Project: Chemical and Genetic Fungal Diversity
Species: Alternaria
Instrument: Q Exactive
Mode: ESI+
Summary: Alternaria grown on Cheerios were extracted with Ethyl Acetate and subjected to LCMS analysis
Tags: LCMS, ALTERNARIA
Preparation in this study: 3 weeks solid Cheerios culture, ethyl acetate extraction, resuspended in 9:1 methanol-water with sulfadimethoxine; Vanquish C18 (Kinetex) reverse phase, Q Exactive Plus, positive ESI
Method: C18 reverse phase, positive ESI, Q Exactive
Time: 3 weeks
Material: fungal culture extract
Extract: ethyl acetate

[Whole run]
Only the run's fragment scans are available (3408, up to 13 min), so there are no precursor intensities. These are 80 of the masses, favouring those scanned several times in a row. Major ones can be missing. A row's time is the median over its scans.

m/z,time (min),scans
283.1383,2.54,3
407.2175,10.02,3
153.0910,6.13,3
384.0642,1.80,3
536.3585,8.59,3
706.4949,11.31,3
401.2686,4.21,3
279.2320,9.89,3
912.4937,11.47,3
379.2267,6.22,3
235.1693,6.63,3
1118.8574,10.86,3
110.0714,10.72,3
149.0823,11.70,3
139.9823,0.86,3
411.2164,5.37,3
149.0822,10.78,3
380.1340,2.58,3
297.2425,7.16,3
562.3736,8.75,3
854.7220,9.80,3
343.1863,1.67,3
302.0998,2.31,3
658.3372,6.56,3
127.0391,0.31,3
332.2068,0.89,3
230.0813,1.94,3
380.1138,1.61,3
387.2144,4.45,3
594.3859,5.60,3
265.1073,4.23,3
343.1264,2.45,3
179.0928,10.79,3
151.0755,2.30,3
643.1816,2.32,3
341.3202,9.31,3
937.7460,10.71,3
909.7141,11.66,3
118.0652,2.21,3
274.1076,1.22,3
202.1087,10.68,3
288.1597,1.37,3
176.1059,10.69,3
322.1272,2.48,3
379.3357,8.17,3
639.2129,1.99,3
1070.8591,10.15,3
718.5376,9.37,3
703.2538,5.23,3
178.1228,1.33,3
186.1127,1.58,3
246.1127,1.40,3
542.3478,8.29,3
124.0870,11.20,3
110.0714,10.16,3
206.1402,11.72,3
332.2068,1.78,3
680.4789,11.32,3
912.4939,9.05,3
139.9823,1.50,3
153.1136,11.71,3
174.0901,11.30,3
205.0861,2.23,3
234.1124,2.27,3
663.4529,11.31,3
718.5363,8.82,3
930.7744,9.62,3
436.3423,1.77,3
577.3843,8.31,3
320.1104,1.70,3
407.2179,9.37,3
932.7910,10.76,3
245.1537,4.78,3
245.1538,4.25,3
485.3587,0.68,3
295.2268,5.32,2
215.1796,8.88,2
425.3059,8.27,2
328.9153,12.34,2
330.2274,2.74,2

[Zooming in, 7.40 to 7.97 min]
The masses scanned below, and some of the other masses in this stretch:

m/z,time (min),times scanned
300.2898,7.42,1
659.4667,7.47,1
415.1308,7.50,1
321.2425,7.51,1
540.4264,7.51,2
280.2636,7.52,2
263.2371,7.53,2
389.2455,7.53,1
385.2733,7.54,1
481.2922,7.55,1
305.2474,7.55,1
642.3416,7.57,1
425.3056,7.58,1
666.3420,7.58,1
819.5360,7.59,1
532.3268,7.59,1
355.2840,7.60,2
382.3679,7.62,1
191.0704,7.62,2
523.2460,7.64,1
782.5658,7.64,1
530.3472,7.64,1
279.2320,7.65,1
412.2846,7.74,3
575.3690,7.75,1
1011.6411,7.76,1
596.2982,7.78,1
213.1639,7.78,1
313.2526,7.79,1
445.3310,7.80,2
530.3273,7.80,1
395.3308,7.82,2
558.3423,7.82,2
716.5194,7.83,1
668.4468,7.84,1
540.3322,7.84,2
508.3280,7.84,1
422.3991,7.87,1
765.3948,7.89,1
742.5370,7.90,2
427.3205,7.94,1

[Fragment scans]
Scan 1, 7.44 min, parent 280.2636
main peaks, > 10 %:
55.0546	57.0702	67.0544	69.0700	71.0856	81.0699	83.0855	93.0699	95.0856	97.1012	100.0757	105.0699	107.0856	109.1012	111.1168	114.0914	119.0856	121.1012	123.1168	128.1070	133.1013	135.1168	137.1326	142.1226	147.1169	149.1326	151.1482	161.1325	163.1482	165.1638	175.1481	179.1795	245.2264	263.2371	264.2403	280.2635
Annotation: Ion formula C18H34NO+; adduct and structure open. Estimated probability 1.00. Class: Fatty Acyls.
Assigned peaks:
- m/z 280.2635 C18H34NO+ (precursor)
- m/z 263.2371 C18H31O+ (NH3 lost)
- m/z 245.2264 C18H29+ (H2O + NH3 lost)
- m/z 179.1795 C13H23+ (C5H11NO lost)
- m/z 165.1638 C12H21+ (C6H13NO lost)
- m/z 163.1482 C12H19+ (C6H15NO lost)
- m/z 151.1482 C11H19+ (C7H15NO lost)
- m/z 149.1326 C11H17+ (C7H17NO lost)
- m/z 147.1169 C11H15+
- m/z 142.1226 C8H16NO+ (C10H18 lost)
- m/z 137.1326 C10H17+ (C8H17NO lost)
- m/z 135.1168 C10H15+ (C8H19NO lost)
- m/z 133.1013 C10H13+
- m/z 128.1070 C7H14NO+ (C11H20 lost)
- m/z 123.1168 C9H15+ (C9H19NO lost)
- m/z 121.1012 C9H13+ (C9H21NO lost)
- m/z 119.0856 C9H11+
- m/z 114.0914 C6H12NO+ (C12H22 lost)
- m/z 111.1168 C8H15+ (C10H19NO lost)
- m/z 109.1012 C8H13+ (C10H21NO lost)
- m/z 107.0856 C8H11+ (C10H23NO lost)
- m/z 105.0699 C8H9+
- m/z 100.0757 C5H10NO+ (C13H24 lost)
- m/z 97.1012 C7H13+ (C11H21NO lost)
- m/z 95.0856 C7H11+ (C11H23NO lost)
- m/z 93.0699 C7H9+ (C11H25NO lost)
- m/z 83.0855 C6H11+ (C12H23NO lost)
- m/z 81.0699 C6H9+ (C12H25NO lost)
- m/z 71.0856 C5H11+
- m/z 69.0700 C5H9+
- m/z 67.0544 C5H7+
- m/z 57.0702 C4H9+
- m/z 55.0546 C4H7+

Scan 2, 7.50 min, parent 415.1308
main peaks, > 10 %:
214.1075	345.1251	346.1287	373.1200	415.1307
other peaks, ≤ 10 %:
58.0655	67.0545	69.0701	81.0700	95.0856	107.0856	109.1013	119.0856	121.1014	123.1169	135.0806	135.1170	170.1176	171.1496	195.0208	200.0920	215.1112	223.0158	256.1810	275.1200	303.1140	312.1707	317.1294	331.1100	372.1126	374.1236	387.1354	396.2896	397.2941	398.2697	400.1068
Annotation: [M+H]+ of C23H23ClO5; a weak lead is CCC(C)C=C(C)C=CC1=CC2=C(Cl)C3=C(C(C)=O)C(=O)OC3(C)C(=O)C2=CO1 or something close to it. Estimated probability 0.50.
Assigned peaks:
- m/z 415.1307 C23H24ClO5+ (precursor)
- m/z 387.1354 C22H24ClO4+ (CO lost)
- m/z 373.1200 C21H22ClO4+ (C2H2O lost)
- m/z 345.1251 C20H22ClO3+ (C3H2O2 lost)
- m/z 123.1169 C9H15+
- m/z 121.1014 C9H13+
- m/z 119.0856 C9H11+
- m/z 109.1013 C8H13+
- m/z 107.0856 C8H11+
- m/z 81.0700 C6H9+
Possible structures for C23H23ClO5 [M+H]+ (probability):
- CCC(C)C=C(C)C=CC1=CC2=C(Cl)C3=C(C(C)=O)C(=O)OC3(C)C(=O)C2=CO1: 20%
- Rubrorotiorin, CCC(C)C=C(C)C=CC1=CC2=C(Cl)C(=O)C3(C)OC(=O)C(C(C)=O)=C3C2=CO1: 19%
- other: 61%

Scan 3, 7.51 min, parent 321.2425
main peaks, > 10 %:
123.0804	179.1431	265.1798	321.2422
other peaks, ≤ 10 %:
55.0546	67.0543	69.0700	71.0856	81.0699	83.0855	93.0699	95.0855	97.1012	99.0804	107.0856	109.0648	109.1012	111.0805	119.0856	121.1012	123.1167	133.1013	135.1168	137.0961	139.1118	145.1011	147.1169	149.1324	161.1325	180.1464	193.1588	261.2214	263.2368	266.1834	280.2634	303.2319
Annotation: A weak lead: FA 20:4;O, C20H32O3, [M+H]+. Estimated probability 0.53.
Assigned peaks:
- m/z 321.2422 C20H33O3+ (precursor)
- m/z 303.2319 C20H31O2+ (H2O lost)
- m/z 265.1798 C16H25O3+ (C4H8 lost)
- m/z 263.2368 C18H31O+ (C2H2O2 lost)
- m/z 179.1431 C12H19O+ (C8H14O2 lost)
- m/z 139.1118 C9H15O+ (C11H18O2 lost)
- m/z 137.0961 C9H13O+ (C11H20O2 lost)
- m/z 123.0804 C8H11O+ (C12H22O2 lost)
- m/z 121.1012 C9H13+
- m/z 119.0856 C9H11+
- m/z 109.1012 C8H13+
- m/z 109.0648 C7H9O+
- m/z 107.0856 C8H11+
- m/z 99.0804 C6H11O+
- m/z 95.0855 C7H11+
- m/z 93.0699 C7H9+
- m/z 83.0855 C6H11+
- m/z 81.0699 C6H9+
- m/z 71.0856 C5H11+
- m/z 69.0700 C5H9+

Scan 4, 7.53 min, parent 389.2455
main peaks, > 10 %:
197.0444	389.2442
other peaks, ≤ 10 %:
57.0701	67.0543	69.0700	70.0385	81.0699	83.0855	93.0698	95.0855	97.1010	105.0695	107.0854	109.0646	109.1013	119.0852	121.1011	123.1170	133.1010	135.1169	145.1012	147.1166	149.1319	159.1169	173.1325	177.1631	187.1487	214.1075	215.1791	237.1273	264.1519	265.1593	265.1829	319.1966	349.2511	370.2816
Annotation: Ion formula C25H34NaO2+; adduct and structure open. Another ion of the same compound would help confirm this. Estimated probability 0.96.
Assigned peaks:
- m/z 389.2442 C25H34NaO2+ (precursor)
- m/z 265.1593 C19H21O+ (C6H13NaO lost)
- m/z 264.1519 C19H20O+•
- m/z 237.1273 C17H17O+ (C8H17NaO lost)
- m/z 215.1791 C16H23+ (C9H11NaO2 lost)
- m/z 187.1487 C14H19+
- m/z 177.1631 C13H21+
- m/z 173.1325 C13H17+
- m/z 159.1169 C12H15+
- m/z 149.1319 C11H17+
- m/z 147.1166 C11H15+
- m/z 145.1012 C11H13+
- m/z 135.1169 C10H15+
- m/z 133.1010 C10H13+
- m/z 123.1170 C9H15+
- m/z 121.1011 C9H13+
- m/z 119.0852 C9H11+
- m/z 109.1013 C8H13+
- m/z 109.0646 C7H9O+
- m/z 107.0854 C8H11+
- m/z 105.0695 C8H9+
- m/z 97.1010 C7H13+
- m/z 95.0855 C7H11+
- m/z 93.0698 C7H9+
- m/z 83.0855 C6H11+
- m/z 81.0699 C6H9+
- m/z 69.0700 C5H9+
- m/z 67.0543 C5H7+
- m/z 57.0701 C4H9+

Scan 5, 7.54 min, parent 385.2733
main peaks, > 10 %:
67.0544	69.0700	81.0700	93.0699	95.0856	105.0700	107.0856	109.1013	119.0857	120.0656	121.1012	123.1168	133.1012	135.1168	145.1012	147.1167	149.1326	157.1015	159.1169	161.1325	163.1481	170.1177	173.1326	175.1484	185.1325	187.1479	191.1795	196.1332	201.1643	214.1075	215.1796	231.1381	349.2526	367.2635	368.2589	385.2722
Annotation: Ion formula C25H37O3+; adduct and structure open. Estimated probability 0.93.
Assigned peaks:
- m/z 385.2722 C25H37O3+ (precursor)
- m/z 367.2635 C25H35O2+ (H2O lost)
- m/z 349.2526 C25H33O+ (2 H2O lost)
- m/z 231.1381 C15H19O2+ (C10H18O lost)
- m/z 215.1796 C16H23+ (C9H14O3 lost)
- m/z 201.1643 C15H21+ (C10H16O3 lost)
- m/z 191.1795 C14H23+ (C11H14O3 lost)
- m/z 187.1479 C14H19+ (C11H18O3 lost)
- m/z 185.1325 C14H17+
- m/z 175.1484 C13H19+
- m/z 173.1326 C13H17+
- m/z 163.1481 C12H19+
- m/z 161.1325 C12H17+
- m/z 159.1169 C12H15+
- m/z 157.1015 C12H13+
- m/z 149.1326 C11H17+
- m/z 147.1167 C11H15+
- m/z 145.1012 C11H13+
- m/z 135.1168 C10H15+
- m/z 133.1012 C10H13+
- m/z 123.1168 C9H15+
- m/z 121.1012 C9H13+
- m/z 119.0857 C9H11+
- m/z 109.1013 C8H13+
- m/z 107.0856 C8H11+
- m/z 105.0700 C8H9+
- m/z 95.0856 C7H11+
- m/z 93.0699 C7H9+
- m/z 81.0700 C6H9+
- m/z 69.0700 C5H9+
- m/z 67.0544 C5H7+

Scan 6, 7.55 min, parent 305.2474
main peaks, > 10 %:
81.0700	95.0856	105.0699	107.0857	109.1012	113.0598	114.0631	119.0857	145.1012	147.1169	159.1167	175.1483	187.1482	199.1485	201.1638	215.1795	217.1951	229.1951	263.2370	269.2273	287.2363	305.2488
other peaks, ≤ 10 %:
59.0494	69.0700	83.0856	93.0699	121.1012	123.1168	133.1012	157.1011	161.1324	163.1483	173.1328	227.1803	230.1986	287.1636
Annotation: Likely formula C20H32O2 ([M+H]+, ion C20H33O2+). Estimated probability 0.85.
Assigned peaks:
- m/z 305.2488 C20H33O2+ (precursor)
- m/z 287.2363 C20H31O+ (H2O lost)
- m/z 269.2273 C20H29+ (2 H2O lost)
- m/z 263.2370 C18H31O+ (C2H2O lost)
- m/z 229.1951 C17H25+ (C3H8O2 lost)
- m/z 227.1803 C17H23+
- m/z 217.1951 C16H25+ (C4H8O2 lost)
- m/z 215.1795 C16H23+ (C4H10O2 lost)
- m/z 201.1638 C15H21+ (C5H12O2 lost)
- m/z 187.1482 C14H19+ (C6H14O2 lost)
- m/z 175.1483 C13H19+ (C7H14O2 lost)
- m/z 173.1328 C13H17+ (C7H16O2 lost)
- m/z 163.1483 C12H19+ (C8H14O2 lost)
- m/z 161.1324 C12H17+ (C8H16O2 lost)
- m/z 159.1167 C12H15+ (C8H18O2 lost)
- m/z 157.1011 C12H13+
- m/z 147.1169 C11H15+ (C9H18O2 lost)
- m/z 145.1012 C11H13+ (C9H20O2 lost)
- m/z 133.1012 C10H13+ (C10H20O2 lost)
- m/z 123.1168 C9H15+ (C11H18O2 lost)
- m/z 121.1012 C9H13+ (C11H20O2 lost)
- m/z 119.0857 C9H11+ (C11H22O2 lost)
- m/z 113.0598 C6H9O2+ (C14H24 lost)
- m/z 109.1012 C8H13+ (C12H20O2 lost)
- m/z 107.0857 C8H11+ (C12H22O2 lost)
- m/z 105.0699 C8H9+
- m/z 95.0856 C7H11+
- m/z 93.0699 C7H9+
- m/z 83.0856 C6H11+
- m/z 81.0700 C6H9+
- m/z 69.0700 C5H9+
- m/z 59.0494 C3H7O+

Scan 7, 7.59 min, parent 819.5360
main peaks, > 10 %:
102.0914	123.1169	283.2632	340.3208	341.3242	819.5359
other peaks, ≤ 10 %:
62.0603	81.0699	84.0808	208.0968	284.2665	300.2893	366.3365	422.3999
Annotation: Tentative composition C45H75N2O11+. Estimated probability 0.51.
Assigned peaks:
- m/z 819.5359 C45H75N2O11+ (precursor)
- m/z 366.3365 C23H44NO2+
- m/z 340.3208 C21H42NO2+
- m/z 283.2632 C18H35O2+
- m/z 123.1169 C9H15+
- m/z 102.0914 C5H12NO+
- m/z 84.0808 C5H10N+
- m/z 81.0699 C6H9+
Possible structures for C45H71NO11 [M+NH4]+ (probability):
- C=CCC1C=C(C)CC(C)CC(OC)C2OC(O)(C(=O)C(=O)N3CCCCC3C(=O)OC(C(C)=CC3CCC(C)C(OC)C3)C(C)C(O)CC1=O)C(C)CC2OC: 24%
- other: 76%

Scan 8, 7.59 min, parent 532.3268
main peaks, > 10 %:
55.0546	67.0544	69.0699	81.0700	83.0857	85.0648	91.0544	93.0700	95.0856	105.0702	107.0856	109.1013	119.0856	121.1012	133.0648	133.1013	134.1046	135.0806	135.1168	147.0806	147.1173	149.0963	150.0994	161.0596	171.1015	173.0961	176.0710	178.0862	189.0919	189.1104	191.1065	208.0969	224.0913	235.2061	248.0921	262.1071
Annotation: Tentative composition C30H46NO7+. Estimated probability 0.57.
Assigned peaks:
- m/z 262.1071 C14H16NO4+
- m/z 248.0921 C13H14NO4+
- m/z 235.2061 C16H27O+
- m/z 224.0913 C11H14NO4+
- m/z 208.0969 C11H14NO3+
- m/z 191.1065 C12H15O2+
- m/z 189.0919 C12H13O2+
- m/z 178.0862 C10H12NO2+
- m/z 176.0710 C10H10NO2+
- m/z 173.0961 C12H13O+
- m/z 171.1015 C9H15O3+
- m/z 161.0596 C10H9O2+
- m/z 149.0963 C10H13O+
- m/z 147.1173 C11H15+
- m/z 147.0806 C10H11O+
- m/z 135.1168 C10H15+
- m/z 135.0806 C9H11O+
- m/z 133.1013 C10H13+
- m/z 133.0648 C9H9O+
- m/z 121.1012 C9H13+
- m/z 119.0856 C9H11+
- m/z 109.1013 C8H13+
- m/z 107.0856 C8H11+
- m/z 105.0702 C8H9+
- m/z 95.0856 C7H11+
- m/z 93.0700 C7H9+
- m/z 91.0544 C7H7+
- m/z 85.0648 C5H9O+
- m/z 83.0857 C6H11+
- m/z 81.0700 C6H9+
- m/z 69.0699 C5H9+
- m/z 67.0544 C5H7+
- m/z 55.0546 C4H7+

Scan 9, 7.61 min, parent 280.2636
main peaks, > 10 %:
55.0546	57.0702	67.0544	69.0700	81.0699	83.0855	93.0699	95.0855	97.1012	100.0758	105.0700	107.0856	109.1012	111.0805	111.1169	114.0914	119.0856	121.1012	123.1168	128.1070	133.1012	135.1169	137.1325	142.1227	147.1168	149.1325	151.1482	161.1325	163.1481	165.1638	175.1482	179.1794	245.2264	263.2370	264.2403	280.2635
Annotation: A weak lead: FA 18:2 amide, C18H33NO, [M+H]+. Estimated probability 0.66.
Assigned peaks:
- m/z 280.2635 C18H34NO+ (precursor)
- m/z 263.2370 C18H31O+ (NH3 lost)
- m/z 245.2264 C18H29+ (H2O + NH3 lost)
- m/z 179.1794 C13H23+ (C5H11NO lost)
- m/z 165.1638 C12H21+ (C6H13NO lost)
- m/z 163.1481 C12H19+ (C6H15NO lost)
- m/z 151.1482 C11H19+ (C7H15NO lost)
- m/z 149.1325 C11H17+ (C7H17NO lost)
- m/z 147.1168 C11H15+
- m/z 142.1227 C8H16NO+ (C10H18 lost)
- m/z 137.1325 C10H17+ (C8H17NO lost)
- m/z 135.1169 C10H15+ (C8H19NO lost)
- m/z 133.1012 C10H13+
- m/z 128.1070 C7H14NO+ (C11H20 lost)
- m/z 123.1168 C9H15+ (C9H19NO lost)
- m/z 121.1012 C9H13+ (C9H21NO lost)
- m/z 119.0856 C9H11+
- m/z 114.0914 C6H12NO+ (C12H22 lost)
- m/z 111.1169 C8H15+ (C10H19NO lost)
- m/z 111.0805 C7H11O+ (C11H23N lost)
- m/z 109.1012 C8H13+ (C10H21NO lost)
- m/z 107.0856 C8H11+ (C10H23NO lost)
- m/z 105.0700 C8H9+
- m/z 100.0758 C5H10NO+ (C13H24 lost)
- m/z 97.1012 C7H13+ (C11H21NO lost)
- m/z 95.0855 C7H11+ (C11H23NO lost)
- m/z 93.0699 C7H9+ (C11H25NO lost)
- m/z 83.0855 C6H11+ (C12H23NO lost)
- m/z 81.0699 C6H9+ (C12H25NO lost)
- m/z 69.0700 C5H9+
- m/z 67.0544 C5H7+
- m/z 57.0702 C4H9+
- m/z 55.0546 C4H7+

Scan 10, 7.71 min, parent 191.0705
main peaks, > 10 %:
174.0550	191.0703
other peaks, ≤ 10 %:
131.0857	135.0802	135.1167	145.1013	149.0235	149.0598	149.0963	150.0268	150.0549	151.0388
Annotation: Ion formula C11H11O3+; adduct and structure open. Possibly formed in the source.

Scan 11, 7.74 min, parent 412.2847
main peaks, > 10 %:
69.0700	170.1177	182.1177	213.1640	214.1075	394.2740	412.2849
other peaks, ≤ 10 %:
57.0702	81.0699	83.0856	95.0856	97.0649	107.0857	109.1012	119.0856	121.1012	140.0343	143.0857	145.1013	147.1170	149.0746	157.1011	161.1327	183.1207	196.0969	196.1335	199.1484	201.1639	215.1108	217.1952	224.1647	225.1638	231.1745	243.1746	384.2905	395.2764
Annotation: Ion formula C26H38NO3+; adduct and structure open. Estimated probability 0.99. Class: Prenol lipids.
Assigned peaks:
- m/z 412.2849 C26H38NO3+ (precursor)
- m/z 394.2740 C26H36NO2+ (H2O lost)
- m/z 384.2905 C25H38NO2+ (CO lost)
- m/z 231.1745 C16H23O+ (C10H15NO2 lost)
- m/z 225.1638 C17H21+ (C9H17NO3 lost)
- m/z 224.1647 C13H22NO2+ (C13H16O lost)
- m/z 217.1952 C16H25+ (C10H13NO3 lost)
- m/z 213.1640 C16H21+ (C10H17NO3 lost)
- m/z 201.1639 C15H21+
- m/z 196.1335 C11H18NO2+
- m/z 196.0969 C10H14NO3+
- m/z 182.1177 C10H16NO2+
- m/z 170.1177 C9H16NO2+
- m/z 161.1327 C12H17+
- m/z 143.0857 C11H11+
- m/z 121.1012 C9H13+
- m/z 119.0856 C9H11+
- m/z 109.1012 C8H13+
- m/z 107.0857 C8H11+
- m/z 97.0649 C6H9O+
- m/z 95.0856 C7H11+
- m/z 83.0856 C6H11+
- m/z 69.0700 C5H9+

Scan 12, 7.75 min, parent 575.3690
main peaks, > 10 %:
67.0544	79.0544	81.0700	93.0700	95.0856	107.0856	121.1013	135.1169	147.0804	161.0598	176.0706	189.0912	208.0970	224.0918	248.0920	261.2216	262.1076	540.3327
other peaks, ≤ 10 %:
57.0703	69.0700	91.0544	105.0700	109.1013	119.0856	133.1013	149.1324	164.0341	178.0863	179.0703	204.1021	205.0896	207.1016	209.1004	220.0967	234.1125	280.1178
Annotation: Ion formula C32H51N2O7+; adduct and structure open. Another ion of the same compound would help confirm this. Estimated probability 0.90.
Assigned peaks:
- m/z 540.3327 C32H46NO6+ (H2O + NH3 lost)
- m/z 280.1178 C14H18NO5+
- m/z 262.1076 C14H16NO4+
- m/z 261.2216 C18H29O+
- m/z 248.0920 C13H14NO4+
- m/z 234.1125 C13H16NO3+
- m/z 224.0918 C11H14NO4+
- m/z 220.0967 C12H14NO3+
- m/z 208.0970 C11H14NO3+
- m/z 207.1016 C12H15O3+
- m/z 204.1021 C12H14NO2+
- m/z 189.0912 C12H13O2+
- m/z 179.0703 C10H11O3+
- m/z 178.0863 C10H12NO2+
- m/z 176.0706 C10H10NO2+
- m/z 164.0341 C8H6NO3+
- m/z 161.0598 C10H9O2+
- m/z 149.1324 C11H17+
- m/z 147.0804 C10H11O+
- m/z 135.1169 C10H15+
- m/z 133.1013 C10H13+
- m/z 121.1013 C9H13+
- m/z 119.0856 C9H11+
- m/z 109.1013 C8H13+
- m/z 107.0856 C8H11+
- m/z 105.0700 C8H9+
- m/z 95.0856 C7H11+
- m/z 93.0700 C7H9+
- m/z 91.0544 C7H7+
- m/z 81.0700 C6H9+
- m/z 79.0544 C6H7+
- m/z 69.0700 C5H9+
- m/z 67.0544 C5H7+
- m/z 57.0703 C4H9+

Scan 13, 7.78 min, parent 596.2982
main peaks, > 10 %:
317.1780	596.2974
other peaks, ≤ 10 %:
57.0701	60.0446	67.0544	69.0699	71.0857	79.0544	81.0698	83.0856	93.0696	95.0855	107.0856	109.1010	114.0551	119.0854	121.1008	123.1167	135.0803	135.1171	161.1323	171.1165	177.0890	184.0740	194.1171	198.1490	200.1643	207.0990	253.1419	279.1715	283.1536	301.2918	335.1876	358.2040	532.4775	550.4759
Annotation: Tentative composition C35H43NNaO6+. Another ion of the same compound would help confirm this. Estimated probability 0.59.
Assigned peaks:
- m/z 596.2974 C35H43NNaO6+ (precursor)
- m/z 335.1876 C22H25NO2+•
- m/z 317.1780 C22H23NO+•
- m/z 283.1536 C15H23O5+
- m/z 279.1715 C18H24NaO+
- m/z 253.1419 C12H22NaO4+
- m/z 207.0990 C10H16NaO3+
- m/z 200.1643 C11H22NO2+
- m/z 198.1490 C11H20NO2+
- m/z 194.1171 C11H16NO2+
- m/z 177.0890 C9H14NaO2+
- m/z 171.1165 C13H15+
- m/z 161.1323 C12H17+
- m/z 135.1171 C10H15+
- m/z 135.0803 C9H11O+
- m/z 123.1167 C9H15+
- m/z 121.1008 C9H13+
- m/z 119.0854 C9H11+
- m/z 114.0551 C5H8NO2+
- m/z 109.1010 C8H13+
- m/z 107.0856 C8H11+
- m/z 95.0855 C7H11+
- m/z 93.0696 C7H9+
- m/z 83.0856 C6H11+
- m/z 81.0698 C6H9+
- m/z 79.0544 C6H7+
- m/z 71.0857 C5H11+
- m/z 69.0699 C5H9+
- m/z 67.0544 C5H7+
- m/z 60.0446 C2H6NO+
- m/z 57.0701 C4H9+

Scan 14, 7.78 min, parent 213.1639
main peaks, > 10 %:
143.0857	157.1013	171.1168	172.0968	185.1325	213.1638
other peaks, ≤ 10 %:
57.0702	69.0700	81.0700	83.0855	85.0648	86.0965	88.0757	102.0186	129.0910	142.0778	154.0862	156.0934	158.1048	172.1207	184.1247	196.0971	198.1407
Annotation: Ion formula C16H21+; adduct and structure open. Estimated probability 0.94.
Assigned peaks:
- m/z 213.1638 C16H21+ (precursor)
- m/z 185.1325 C14H17+ (C2H4 lost)
- m/z 171.1168 C13H15+ (C3H6 lost)
- m/z 157.1013 C12H13+ (C4H8 lost)
- m/z 143.0857 C11H11+ (C5H10 lost)
- m/z 69.0700 C5H9+ (C11H12 lost)
- m/z 57.0702 C4H9+ (C12H12 lost)

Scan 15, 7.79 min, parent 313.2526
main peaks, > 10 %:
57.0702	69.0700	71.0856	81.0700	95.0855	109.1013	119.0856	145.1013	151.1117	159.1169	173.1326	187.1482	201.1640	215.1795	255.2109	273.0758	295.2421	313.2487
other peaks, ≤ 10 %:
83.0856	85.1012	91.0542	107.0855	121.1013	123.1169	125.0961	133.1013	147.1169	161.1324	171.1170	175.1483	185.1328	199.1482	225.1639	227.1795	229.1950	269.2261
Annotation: Mass differences fit H2O to 295.2421. Low-mass fragments fit 173.1326 C13H17+, 171.1170 C13H15+, 161.1324 C12H17+, 159.1169 C12H15+, 151.1117 C10H15O+, 147.1169 C11H15+, 145.1013 C11H13+, 133.1013 C10H13+, 125.0961 C8H13O+, 123.1169 C9H15+, 121.1013 C9H13+, 119.0856 C9H11+, 109.1013 C8H13+, 107.0855 C8H11+, 95.0855 C7H11+, 91.0542 C7H7+, 85.1012 C6H13+, 83.0856 C6H11+, 81.0700 C6H9+, 71.0856 C5H11+, 69.0700 C5H9+, 57.0702 C4H9+. Often a marker: 91.0542 (benzyl or tropylium); isomers are possible.

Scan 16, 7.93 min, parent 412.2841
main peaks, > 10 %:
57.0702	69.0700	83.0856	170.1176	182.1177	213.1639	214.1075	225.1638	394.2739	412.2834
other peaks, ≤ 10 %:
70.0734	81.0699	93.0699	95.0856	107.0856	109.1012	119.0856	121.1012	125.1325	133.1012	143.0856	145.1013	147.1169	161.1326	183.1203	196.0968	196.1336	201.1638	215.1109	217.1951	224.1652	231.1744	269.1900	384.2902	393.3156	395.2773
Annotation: Ion formula C26H38NO3+; adduct and structure open. Estimated probability 0.99.
Assigned peaks:
- m/z 412.2834 C26H38NO3+ (precursor)
- m/z 394.2739 C26H36NO2+ (H2O lost)
- m/z 384.2902 C25H38NO2+ (CO lost)
- m/z 269.1900 C19H25O+ (C7H13NO2 lost)
- m/z 231.1744 C16H23O+ (C10H15NO2 lost)
- m/z 225.1638 C17H21+ (C9H17NO3 lost)
- m/z 224.1652 C13H22NO2+ (C13H16O lost)
- m/z 217.1951 C16H25+ (C10H13NO3 lost)
- m/z 213.1639 C16H21+ (C10H17NO3 lost)
- m/z 201.1638 C15H21+
- m/z 196.1336 C11H18NO2+
- m/z 196.0968 C10H14NO3+
- m/z 182.1177 C10H16NO2+
- m/z 170.1176 C9H16NO2+
- m/z 161.1326 C12H17+
- m/z 147.1169 C11H15+
- m/z 145.1013 C11H13+
- m/z 143.0856 C11H11+
- m/z 133.1012 C10H13+
- m/z 125.1325 C9H17+
- m/z 121.1012 C9H13+
- m/z 119.0856 C9H11+
- m/z 109.1012 C8H13+
- m/z 107.0856 C8H11+
- m/z 95.0856 C7H11+
- m/z 93.0699 C7H9+
- m/z 83.0856 C6H11+
- m/z 81.0699 C6H9+
- m/z 69.0700 C5H9+
- m/z 57.0702 C4H9+

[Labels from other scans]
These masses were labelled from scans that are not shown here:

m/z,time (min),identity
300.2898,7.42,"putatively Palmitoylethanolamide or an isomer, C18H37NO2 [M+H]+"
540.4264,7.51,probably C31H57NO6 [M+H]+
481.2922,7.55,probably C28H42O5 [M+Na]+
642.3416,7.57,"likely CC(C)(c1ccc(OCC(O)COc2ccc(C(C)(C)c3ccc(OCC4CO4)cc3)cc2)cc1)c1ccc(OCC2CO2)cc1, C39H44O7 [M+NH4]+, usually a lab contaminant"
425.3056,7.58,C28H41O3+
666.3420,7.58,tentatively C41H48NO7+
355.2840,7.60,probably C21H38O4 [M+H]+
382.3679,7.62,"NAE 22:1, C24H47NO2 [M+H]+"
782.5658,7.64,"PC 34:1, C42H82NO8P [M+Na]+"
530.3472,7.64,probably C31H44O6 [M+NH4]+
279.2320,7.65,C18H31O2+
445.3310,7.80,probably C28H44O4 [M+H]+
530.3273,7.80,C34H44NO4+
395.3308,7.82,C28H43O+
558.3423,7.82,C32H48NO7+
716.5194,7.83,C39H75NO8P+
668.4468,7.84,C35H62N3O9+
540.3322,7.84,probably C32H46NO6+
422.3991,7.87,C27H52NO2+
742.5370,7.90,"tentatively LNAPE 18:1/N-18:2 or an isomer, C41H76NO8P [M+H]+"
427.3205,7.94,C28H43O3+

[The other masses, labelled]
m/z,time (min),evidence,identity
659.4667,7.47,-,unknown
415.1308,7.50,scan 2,"tentatively CCC(C)C=C(C)C=CC1=CC2=C(Cl)C3=C(C(C)=O)C(=O)OC3(C)C(=O)C2=CO1 or an isomer, C23H23ClO5 [M+H]+"
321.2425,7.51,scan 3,"tentatively FA 20:4;O, C20H32O3 [M+H]+"
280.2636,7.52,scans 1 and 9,"tentatively FA 18:2 amide, C18H33NO [M+H]+"
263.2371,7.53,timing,probably [M+H-NH3]+ of the molecule that gives 280.2636 (tentatively FA 18:2 amide)
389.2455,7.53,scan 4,probably C25H34NaO2+
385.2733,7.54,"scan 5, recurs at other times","C25H37O3+ (perhaps background, or a peak's tail)"
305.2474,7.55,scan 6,probably C20H32O2 [M+H]+
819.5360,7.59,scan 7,tentatively C45H75N2O11+
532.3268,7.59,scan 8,tentatively C30H46NO7+
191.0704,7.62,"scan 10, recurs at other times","probably C11H11O3+ (perhaps background, or a peak's tail)"
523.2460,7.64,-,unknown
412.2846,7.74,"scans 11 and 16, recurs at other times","C26H38NO3+ (perhaps background, or a peak's tail)"
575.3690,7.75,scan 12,probably C32H51N2O7+
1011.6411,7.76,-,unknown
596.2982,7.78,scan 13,tentatively C35H43NNaO6+
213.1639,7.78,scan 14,C16H21+
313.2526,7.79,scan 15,unknown
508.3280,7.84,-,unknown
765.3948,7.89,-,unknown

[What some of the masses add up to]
- At 7.52 min, 2 masses probably come from one molecule, tentatively FA 18:2 amide (C18H33NO): 280.2636 [M+H]+ and 263.2371 [M+H-NH3]+.